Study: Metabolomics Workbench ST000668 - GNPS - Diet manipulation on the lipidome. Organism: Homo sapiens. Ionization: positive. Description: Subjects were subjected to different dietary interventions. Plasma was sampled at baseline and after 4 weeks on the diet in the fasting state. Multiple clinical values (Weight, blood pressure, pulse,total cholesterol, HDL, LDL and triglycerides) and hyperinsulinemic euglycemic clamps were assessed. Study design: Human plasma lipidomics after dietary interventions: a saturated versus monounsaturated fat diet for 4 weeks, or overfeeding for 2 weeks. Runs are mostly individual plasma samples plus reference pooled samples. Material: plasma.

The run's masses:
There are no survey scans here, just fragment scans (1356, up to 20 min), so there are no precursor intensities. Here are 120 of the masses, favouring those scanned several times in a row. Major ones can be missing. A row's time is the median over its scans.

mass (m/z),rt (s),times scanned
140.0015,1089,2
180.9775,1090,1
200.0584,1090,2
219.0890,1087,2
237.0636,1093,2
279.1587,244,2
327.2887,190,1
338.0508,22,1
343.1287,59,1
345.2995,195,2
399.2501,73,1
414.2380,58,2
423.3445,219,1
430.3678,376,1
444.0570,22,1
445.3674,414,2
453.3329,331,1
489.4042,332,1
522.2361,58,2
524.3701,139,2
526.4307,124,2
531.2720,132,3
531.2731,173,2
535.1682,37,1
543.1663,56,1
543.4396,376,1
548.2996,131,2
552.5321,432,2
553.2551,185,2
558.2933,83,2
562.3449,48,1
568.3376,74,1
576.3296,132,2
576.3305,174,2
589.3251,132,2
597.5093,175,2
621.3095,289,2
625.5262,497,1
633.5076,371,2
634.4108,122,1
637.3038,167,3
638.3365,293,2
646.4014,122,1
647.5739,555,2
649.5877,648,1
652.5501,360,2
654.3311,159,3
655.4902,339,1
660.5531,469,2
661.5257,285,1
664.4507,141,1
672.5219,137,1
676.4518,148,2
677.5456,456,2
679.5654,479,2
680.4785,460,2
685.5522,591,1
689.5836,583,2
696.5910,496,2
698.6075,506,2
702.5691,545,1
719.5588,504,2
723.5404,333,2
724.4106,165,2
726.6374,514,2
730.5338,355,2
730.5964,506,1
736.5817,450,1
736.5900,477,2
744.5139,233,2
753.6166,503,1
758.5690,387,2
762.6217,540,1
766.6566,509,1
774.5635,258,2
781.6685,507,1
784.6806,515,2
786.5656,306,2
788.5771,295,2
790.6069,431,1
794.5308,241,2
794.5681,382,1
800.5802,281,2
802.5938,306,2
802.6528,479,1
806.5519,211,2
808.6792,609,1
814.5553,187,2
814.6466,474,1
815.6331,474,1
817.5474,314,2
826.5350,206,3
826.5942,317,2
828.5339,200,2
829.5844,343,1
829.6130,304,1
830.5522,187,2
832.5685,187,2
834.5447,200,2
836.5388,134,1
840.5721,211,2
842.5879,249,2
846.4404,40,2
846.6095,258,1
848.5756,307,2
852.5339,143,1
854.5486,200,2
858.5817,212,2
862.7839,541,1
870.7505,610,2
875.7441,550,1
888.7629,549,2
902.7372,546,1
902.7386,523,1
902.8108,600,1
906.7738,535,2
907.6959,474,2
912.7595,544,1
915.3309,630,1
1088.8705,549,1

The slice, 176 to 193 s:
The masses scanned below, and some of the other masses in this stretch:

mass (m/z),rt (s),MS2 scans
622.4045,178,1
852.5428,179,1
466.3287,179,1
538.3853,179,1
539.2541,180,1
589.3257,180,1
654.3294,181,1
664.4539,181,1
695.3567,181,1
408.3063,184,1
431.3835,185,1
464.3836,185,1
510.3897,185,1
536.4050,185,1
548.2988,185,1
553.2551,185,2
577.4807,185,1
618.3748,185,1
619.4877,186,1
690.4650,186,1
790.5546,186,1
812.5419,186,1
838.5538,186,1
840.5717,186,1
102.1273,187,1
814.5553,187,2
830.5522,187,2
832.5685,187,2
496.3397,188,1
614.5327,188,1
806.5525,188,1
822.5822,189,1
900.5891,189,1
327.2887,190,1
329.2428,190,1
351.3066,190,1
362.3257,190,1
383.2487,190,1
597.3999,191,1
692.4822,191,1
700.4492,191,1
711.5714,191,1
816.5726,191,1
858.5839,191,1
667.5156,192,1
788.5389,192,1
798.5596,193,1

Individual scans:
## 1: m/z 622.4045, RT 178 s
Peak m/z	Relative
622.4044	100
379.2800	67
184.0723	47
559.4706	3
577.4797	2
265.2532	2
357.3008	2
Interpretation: Ion formula probably C31H61NO9P+.

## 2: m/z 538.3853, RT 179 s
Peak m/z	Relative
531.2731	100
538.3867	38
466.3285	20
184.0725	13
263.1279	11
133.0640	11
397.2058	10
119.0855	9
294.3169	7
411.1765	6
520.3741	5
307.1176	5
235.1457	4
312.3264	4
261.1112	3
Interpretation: Fragments: 466.3285 C23H49NO6P+, 263.1279 C15H19O4+, 133.0640 C9H9O+, 119.0855 C9H11+. The ion is C27H57NO7P+. Some main peaks are unassigned, so the spectrum may be mixed.

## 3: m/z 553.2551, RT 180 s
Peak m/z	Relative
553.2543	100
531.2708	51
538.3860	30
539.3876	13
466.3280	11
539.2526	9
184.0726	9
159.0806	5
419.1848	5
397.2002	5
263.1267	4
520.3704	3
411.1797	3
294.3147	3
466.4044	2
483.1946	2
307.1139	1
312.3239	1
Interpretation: Ion formula probably C33H38NaO6+. This ion alone may not settle the call. Some main peaks are unassigned, so the spectrum may be mixed.

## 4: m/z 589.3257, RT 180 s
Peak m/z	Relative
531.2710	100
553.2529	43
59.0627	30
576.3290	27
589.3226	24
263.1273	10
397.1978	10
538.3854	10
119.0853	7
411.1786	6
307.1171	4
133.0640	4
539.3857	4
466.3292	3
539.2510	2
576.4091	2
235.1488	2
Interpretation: Ion formula probably C35H45N2O6+. This ion alone may not settle the call. (p = 0.50)

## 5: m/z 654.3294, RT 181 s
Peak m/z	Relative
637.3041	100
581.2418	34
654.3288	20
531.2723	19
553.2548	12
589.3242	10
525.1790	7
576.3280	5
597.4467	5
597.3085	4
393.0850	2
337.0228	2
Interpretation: Mass differences fit NH3 to 637.3041. Assigned ions: 637.3041 C33H51O8P2+, 581.2418 C29H43O8P2+. [M+NH4]+ of C33H50O8P2; best candidate, uncertain: CC(C)(C)c1ccc(OP2(=O)OCC3(CO2)COP(=O)(Oc2ccc(C(C)(C)C)cc2C(C)(C)C)OC3)c(C(C)(C)C)c1. (p = 0.60).
Chance of each structure for C33H50O8P2 [M+NH4]+:
CC(C)(C)c1ccc(OP2(=O)OCC3(CO2)COP(=O)(Oc2ccc(C(C)(C)C)cc2C(C)(C)C)OC3)c(C(C)(C)C)c1 60%
other 40%

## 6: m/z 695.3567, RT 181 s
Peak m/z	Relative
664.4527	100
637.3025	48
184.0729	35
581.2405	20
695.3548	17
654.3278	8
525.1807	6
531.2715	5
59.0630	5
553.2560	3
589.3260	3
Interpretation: Ion formula probably C35H57N2O8P2+. This ion alone may not settle the call. (p = 0.75)

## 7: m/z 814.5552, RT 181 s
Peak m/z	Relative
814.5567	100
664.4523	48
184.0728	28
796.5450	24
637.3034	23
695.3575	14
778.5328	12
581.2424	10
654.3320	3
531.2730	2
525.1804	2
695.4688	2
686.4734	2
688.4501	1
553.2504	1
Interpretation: Mass differences fit H2O to 796.5450, 2 H2O to 778.5328. Ion formula probably C44H81NO10P+. This spectrum alone may not be enough to confirm it. (p = 0.52)

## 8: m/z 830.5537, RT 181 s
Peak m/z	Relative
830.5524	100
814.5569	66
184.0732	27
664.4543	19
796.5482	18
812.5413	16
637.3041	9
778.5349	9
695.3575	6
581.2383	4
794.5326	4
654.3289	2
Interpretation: Mass differences fit H2O to 812.5413. Ion formula probably C44H81NO11P+.

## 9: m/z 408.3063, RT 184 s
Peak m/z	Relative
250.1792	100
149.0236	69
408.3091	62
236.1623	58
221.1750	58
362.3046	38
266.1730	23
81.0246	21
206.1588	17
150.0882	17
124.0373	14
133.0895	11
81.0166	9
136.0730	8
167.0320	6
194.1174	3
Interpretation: Ion formula probably C22H43NNaO4+.

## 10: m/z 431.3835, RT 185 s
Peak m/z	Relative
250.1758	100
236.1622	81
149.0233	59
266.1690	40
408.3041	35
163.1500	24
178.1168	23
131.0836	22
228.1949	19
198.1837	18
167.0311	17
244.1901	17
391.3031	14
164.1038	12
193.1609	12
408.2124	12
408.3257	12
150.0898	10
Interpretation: No formula scored well. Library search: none.

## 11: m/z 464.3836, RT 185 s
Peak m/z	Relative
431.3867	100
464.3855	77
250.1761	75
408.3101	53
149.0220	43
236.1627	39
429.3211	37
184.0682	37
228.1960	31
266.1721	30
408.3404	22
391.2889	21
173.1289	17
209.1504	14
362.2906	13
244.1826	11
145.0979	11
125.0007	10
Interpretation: No formula scored well. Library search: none.

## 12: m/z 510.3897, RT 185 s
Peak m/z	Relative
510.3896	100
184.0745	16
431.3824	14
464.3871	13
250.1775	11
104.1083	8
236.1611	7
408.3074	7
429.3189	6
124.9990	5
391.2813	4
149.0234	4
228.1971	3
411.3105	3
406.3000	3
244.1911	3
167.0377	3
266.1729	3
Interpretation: Mass differences fit CH2O2 to 464.3871. Fragments: 464.3871 C25H55NO4P+, 124.9990 C2H6O4P+. Likely formula C26H56NO6P ([M+H]+, ion C26H57NO6P+).

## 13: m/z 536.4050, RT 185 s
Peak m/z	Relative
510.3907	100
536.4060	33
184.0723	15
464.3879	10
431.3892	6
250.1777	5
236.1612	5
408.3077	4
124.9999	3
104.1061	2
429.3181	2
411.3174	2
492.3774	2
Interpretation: Formula candidates: C30H54N3O5+ 0.25. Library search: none.

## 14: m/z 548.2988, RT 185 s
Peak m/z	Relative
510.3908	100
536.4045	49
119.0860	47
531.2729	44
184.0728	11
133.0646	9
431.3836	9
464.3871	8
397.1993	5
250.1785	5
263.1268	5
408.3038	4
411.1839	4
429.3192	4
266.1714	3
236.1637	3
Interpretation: Mass differences fit NH3 to 531.2729. Ion formula probably C33H42NO6+. This scan alone may not settle the call. Some main peaks are unassigned, so the spectrum may be mixed.

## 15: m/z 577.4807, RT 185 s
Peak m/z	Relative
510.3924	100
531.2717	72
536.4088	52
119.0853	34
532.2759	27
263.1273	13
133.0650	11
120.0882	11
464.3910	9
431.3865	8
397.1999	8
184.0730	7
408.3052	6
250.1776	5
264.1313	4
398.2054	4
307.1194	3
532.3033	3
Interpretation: Ion formula probably C36H65O5+. This scan alone may not settle the call. Some main peaks are unassigned, so the spectrum may be mixed.

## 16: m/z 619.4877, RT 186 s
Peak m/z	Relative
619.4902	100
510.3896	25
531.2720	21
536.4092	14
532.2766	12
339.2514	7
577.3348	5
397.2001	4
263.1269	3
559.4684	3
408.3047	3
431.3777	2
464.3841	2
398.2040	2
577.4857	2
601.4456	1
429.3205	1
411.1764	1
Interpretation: Mass differences fit C2H4O2 to 559.4684. Ion formula probably C36H68NaO6+. This ion alone may not settle the call.

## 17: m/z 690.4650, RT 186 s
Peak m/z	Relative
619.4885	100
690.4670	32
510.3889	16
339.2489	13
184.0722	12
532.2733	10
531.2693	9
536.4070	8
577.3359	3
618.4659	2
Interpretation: Formula candidates: C36H65N3NaO8+ 0.19. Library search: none.

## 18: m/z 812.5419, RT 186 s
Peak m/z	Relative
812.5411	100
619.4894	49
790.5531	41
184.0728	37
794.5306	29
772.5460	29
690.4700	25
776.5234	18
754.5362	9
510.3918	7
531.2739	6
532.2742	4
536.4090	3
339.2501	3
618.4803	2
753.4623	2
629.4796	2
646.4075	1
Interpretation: Mass differences fit H2O to 794.5306, 2 H2O to 776.5234. Likely the lipid PC 36:5;O2 (C44H78NO10P, [M+H]+). (p = 0.73)

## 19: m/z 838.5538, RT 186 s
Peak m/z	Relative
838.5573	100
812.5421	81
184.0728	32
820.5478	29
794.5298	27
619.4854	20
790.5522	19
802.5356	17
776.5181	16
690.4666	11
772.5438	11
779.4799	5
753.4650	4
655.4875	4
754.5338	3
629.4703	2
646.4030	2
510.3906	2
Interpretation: Mass differences fit 2 H2O to 802.5356. Tentatively the lipid PC 38:6;O2 (C46H80NO10P, [M+H]+). This scan alone may not settle the call. (p = 0.61)

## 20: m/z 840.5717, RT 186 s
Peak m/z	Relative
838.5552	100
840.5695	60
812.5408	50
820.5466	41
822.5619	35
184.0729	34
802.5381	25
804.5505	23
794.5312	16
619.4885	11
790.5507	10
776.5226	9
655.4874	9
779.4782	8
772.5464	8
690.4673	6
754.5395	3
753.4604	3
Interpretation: Mass differences fit H2O to 822.5619, C2H4 to 812.5408, 2 H2O to 804.5505, C2H6O to 794.5312. Fragment formulas: 822.5619 C46H81NO9P+, 812.5408 C44H79NO10P+, 804.5505 C46H79NO8P+, 794.5312 C44H77NO9P+. Ion formula probably C46H83NO10P+.

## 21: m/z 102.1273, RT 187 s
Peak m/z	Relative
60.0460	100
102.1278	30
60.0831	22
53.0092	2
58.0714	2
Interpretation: Ion formula probably C6H16N+. Some main peaks are unassigned, so the spectrum may be mixed.

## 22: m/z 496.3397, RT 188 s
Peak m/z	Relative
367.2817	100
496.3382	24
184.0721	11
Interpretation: Formula candidates: C31H46NO4+ 0.56; C24H51NO7P+ 0.20. If right, neutral C31H45NO4, [M+H]+. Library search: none.

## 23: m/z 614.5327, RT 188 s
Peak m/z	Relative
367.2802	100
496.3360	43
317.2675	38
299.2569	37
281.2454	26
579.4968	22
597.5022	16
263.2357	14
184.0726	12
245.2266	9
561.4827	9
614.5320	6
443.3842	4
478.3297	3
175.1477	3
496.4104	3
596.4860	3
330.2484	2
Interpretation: Mass differences fit H2O + NH3 to 579.4968. Ion formula probably C36H72NO6+. This scan alone may not settle the call.

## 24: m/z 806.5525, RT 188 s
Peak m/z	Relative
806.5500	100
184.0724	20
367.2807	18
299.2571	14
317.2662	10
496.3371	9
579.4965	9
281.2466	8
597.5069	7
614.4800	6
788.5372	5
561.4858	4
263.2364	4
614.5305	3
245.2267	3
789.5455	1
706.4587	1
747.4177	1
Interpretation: Ion formula probably C42H81NO11P+. This ion alone may not settle the call. (p = 0.62)

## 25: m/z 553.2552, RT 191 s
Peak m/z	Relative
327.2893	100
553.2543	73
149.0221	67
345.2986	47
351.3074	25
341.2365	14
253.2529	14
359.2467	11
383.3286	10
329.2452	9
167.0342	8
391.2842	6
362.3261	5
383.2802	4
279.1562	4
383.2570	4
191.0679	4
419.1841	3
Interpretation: Ion formula probably C33H38NaO6+. This ion alone may not settle the call. Some main peaks are unassigned, so the spectrum may be mixed.

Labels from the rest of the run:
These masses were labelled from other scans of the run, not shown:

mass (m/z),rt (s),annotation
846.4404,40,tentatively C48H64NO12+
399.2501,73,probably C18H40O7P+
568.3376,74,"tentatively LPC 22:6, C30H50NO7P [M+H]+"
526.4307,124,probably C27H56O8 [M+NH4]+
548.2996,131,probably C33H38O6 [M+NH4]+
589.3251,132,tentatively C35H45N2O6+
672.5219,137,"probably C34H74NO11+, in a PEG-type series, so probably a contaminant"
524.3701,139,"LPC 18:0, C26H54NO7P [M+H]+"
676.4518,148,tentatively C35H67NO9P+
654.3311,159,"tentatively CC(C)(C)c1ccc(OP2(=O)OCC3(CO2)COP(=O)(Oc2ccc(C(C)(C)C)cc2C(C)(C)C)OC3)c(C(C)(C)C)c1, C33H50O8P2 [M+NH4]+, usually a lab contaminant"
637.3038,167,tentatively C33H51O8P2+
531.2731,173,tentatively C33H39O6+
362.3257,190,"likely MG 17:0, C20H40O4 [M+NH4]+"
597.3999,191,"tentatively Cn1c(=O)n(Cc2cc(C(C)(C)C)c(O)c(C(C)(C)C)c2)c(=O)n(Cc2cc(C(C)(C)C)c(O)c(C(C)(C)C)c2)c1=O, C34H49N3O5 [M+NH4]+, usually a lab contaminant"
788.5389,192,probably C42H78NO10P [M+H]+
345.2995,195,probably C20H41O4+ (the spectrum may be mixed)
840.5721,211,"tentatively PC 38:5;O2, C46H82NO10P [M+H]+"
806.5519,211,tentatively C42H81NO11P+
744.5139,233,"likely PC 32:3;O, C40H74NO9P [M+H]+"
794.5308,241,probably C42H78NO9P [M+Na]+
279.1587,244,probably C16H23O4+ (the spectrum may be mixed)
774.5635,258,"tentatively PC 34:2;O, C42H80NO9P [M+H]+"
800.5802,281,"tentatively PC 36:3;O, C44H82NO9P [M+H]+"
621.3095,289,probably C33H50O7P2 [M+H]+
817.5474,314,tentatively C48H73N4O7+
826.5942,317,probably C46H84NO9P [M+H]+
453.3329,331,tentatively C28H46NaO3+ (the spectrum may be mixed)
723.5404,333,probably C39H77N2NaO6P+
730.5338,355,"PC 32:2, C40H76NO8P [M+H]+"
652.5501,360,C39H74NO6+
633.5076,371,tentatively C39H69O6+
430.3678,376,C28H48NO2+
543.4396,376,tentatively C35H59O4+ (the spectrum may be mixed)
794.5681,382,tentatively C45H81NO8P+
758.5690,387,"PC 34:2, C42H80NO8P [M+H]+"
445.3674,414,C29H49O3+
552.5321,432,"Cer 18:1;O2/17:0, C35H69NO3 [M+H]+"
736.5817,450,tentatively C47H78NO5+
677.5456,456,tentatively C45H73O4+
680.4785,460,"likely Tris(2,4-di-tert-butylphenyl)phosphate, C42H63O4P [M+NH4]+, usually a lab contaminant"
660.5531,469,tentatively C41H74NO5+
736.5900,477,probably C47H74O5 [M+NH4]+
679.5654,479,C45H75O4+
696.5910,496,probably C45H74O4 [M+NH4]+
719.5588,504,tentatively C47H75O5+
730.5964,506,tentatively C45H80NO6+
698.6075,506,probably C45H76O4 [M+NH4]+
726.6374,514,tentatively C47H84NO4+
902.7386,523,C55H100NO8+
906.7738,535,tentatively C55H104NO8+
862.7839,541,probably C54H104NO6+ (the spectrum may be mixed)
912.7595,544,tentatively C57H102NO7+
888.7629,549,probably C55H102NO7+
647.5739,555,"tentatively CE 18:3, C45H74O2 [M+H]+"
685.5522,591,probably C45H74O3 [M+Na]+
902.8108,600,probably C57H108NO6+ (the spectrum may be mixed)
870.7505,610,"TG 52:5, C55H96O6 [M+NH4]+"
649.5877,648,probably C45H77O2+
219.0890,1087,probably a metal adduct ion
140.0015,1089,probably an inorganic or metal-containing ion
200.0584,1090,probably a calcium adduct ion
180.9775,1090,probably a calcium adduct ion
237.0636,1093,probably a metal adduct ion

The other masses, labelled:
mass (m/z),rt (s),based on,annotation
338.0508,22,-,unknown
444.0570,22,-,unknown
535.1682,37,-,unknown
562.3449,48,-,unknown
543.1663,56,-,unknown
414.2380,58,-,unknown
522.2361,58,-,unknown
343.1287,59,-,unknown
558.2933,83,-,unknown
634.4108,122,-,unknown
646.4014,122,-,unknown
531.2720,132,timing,probably [M+H]+ of the molecule that gives 548.2996 (C33H38O6)
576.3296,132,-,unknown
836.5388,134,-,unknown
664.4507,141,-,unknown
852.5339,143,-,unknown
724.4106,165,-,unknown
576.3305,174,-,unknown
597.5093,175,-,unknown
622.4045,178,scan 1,tentatively C31H61NO9P+
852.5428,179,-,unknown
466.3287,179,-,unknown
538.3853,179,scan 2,probably C27H57NO7P+ (the spectrum may be mixed)
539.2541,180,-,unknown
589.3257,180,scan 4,tentatively C35H45N2O6+
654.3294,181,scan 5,"tentatively CC(C)(C)c1ccc(OP2(=O)OCC3(CO2)COP(=O)(Oc2ccc(C(C)(C)C)cc2C(C)(C)C)OC3)c(C(C)(C)C)c1, C33H50O8P2 [M+NH4]+, usually a lab contaminant"
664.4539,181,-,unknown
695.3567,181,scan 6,tentatively C35H57N2O8P2+
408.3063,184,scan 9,tentatively C22H43NNaO4+
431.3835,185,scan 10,unknown
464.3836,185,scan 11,unknown
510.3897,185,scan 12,probably C26H56NO6P [M+H]+
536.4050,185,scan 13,unknown
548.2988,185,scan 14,tentatively C33H42NO6+ (the spectrum may be mixed)
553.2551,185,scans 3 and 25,tentatively C33H38NaO6+ (the spectrum may be mixed)
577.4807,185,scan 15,tentatively C36H65O5+ (the spectrum may be mixed)
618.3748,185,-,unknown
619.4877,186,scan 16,tentatively C36H68NaO6+
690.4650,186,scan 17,unknown
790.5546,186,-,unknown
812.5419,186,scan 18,"likely PC 36:5;O2, C44H78NO10P [M+H]+"
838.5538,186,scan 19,"tentatively PC 38:6;O2, C46H80NO10P [M+H]+"
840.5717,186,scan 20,tentatively C46H83NO10P+
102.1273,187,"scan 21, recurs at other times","tentatively C6H16N+ (the spectrum may be mixed) (perhaps background, or a peak's tail)"
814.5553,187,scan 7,tentatively C44H81NO10P+
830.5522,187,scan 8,tentatively C44H81NO11P+
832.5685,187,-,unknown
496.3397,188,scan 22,unknown
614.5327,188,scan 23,tentatively C36H72NO6+
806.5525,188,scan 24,tentatively C42H81NO11P+
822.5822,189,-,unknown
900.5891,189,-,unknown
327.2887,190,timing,probably [M+H-H2O]+ of the molecule that gives 362.3257 (likely MG 17:0)
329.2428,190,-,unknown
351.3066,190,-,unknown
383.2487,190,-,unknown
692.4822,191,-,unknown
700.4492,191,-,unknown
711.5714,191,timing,probably [2M+Na]+ of the molecule that gives 362.3257 (likely MG 17:0)
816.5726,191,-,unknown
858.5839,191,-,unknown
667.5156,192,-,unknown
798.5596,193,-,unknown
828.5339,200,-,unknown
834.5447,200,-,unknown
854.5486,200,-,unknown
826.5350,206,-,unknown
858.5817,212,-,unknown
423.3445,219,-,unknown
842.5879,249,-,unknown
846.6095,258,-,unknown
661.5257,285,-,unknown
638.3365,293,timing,probably [M+NH4]+ of the molecule that gives 621.3095 (C33H50O7P2)
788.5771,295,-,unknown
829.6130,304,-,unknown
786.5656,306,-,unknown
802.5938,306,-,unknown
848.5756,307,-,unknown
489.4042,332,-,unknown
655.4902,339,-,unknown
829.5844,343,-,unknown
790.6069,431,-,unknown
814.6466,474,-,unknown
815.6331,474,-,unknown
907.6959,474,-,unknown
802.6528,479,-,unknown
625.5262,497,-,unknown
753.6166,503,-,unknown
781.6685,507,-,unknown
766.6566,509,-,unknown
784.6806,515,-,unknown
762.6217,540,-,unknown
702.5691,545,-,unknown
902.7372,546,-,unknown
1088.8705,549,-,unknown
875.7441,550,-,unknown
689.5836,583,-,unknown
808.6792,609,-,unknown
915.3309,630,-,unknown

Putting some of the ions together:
- At 131 s, 2 masses probably come from one molecule, C33H38O6: 548.2996 [M+NH4]+ and 531.2720 [M+H]+.
- At 190 s, 3 masses probably come from one molecule, likely MG 17:0 (C20H40O4): 362.3257 [M+NH4]+, 327.2887 [M+H-H2O]+ and 711.5714 [2M+Na]+.
- At 289 s, 2 masses probably come from one molecule, C33H50O7P2: 621.3095 [M+H]+ and 638.3365 [M+NH4]+.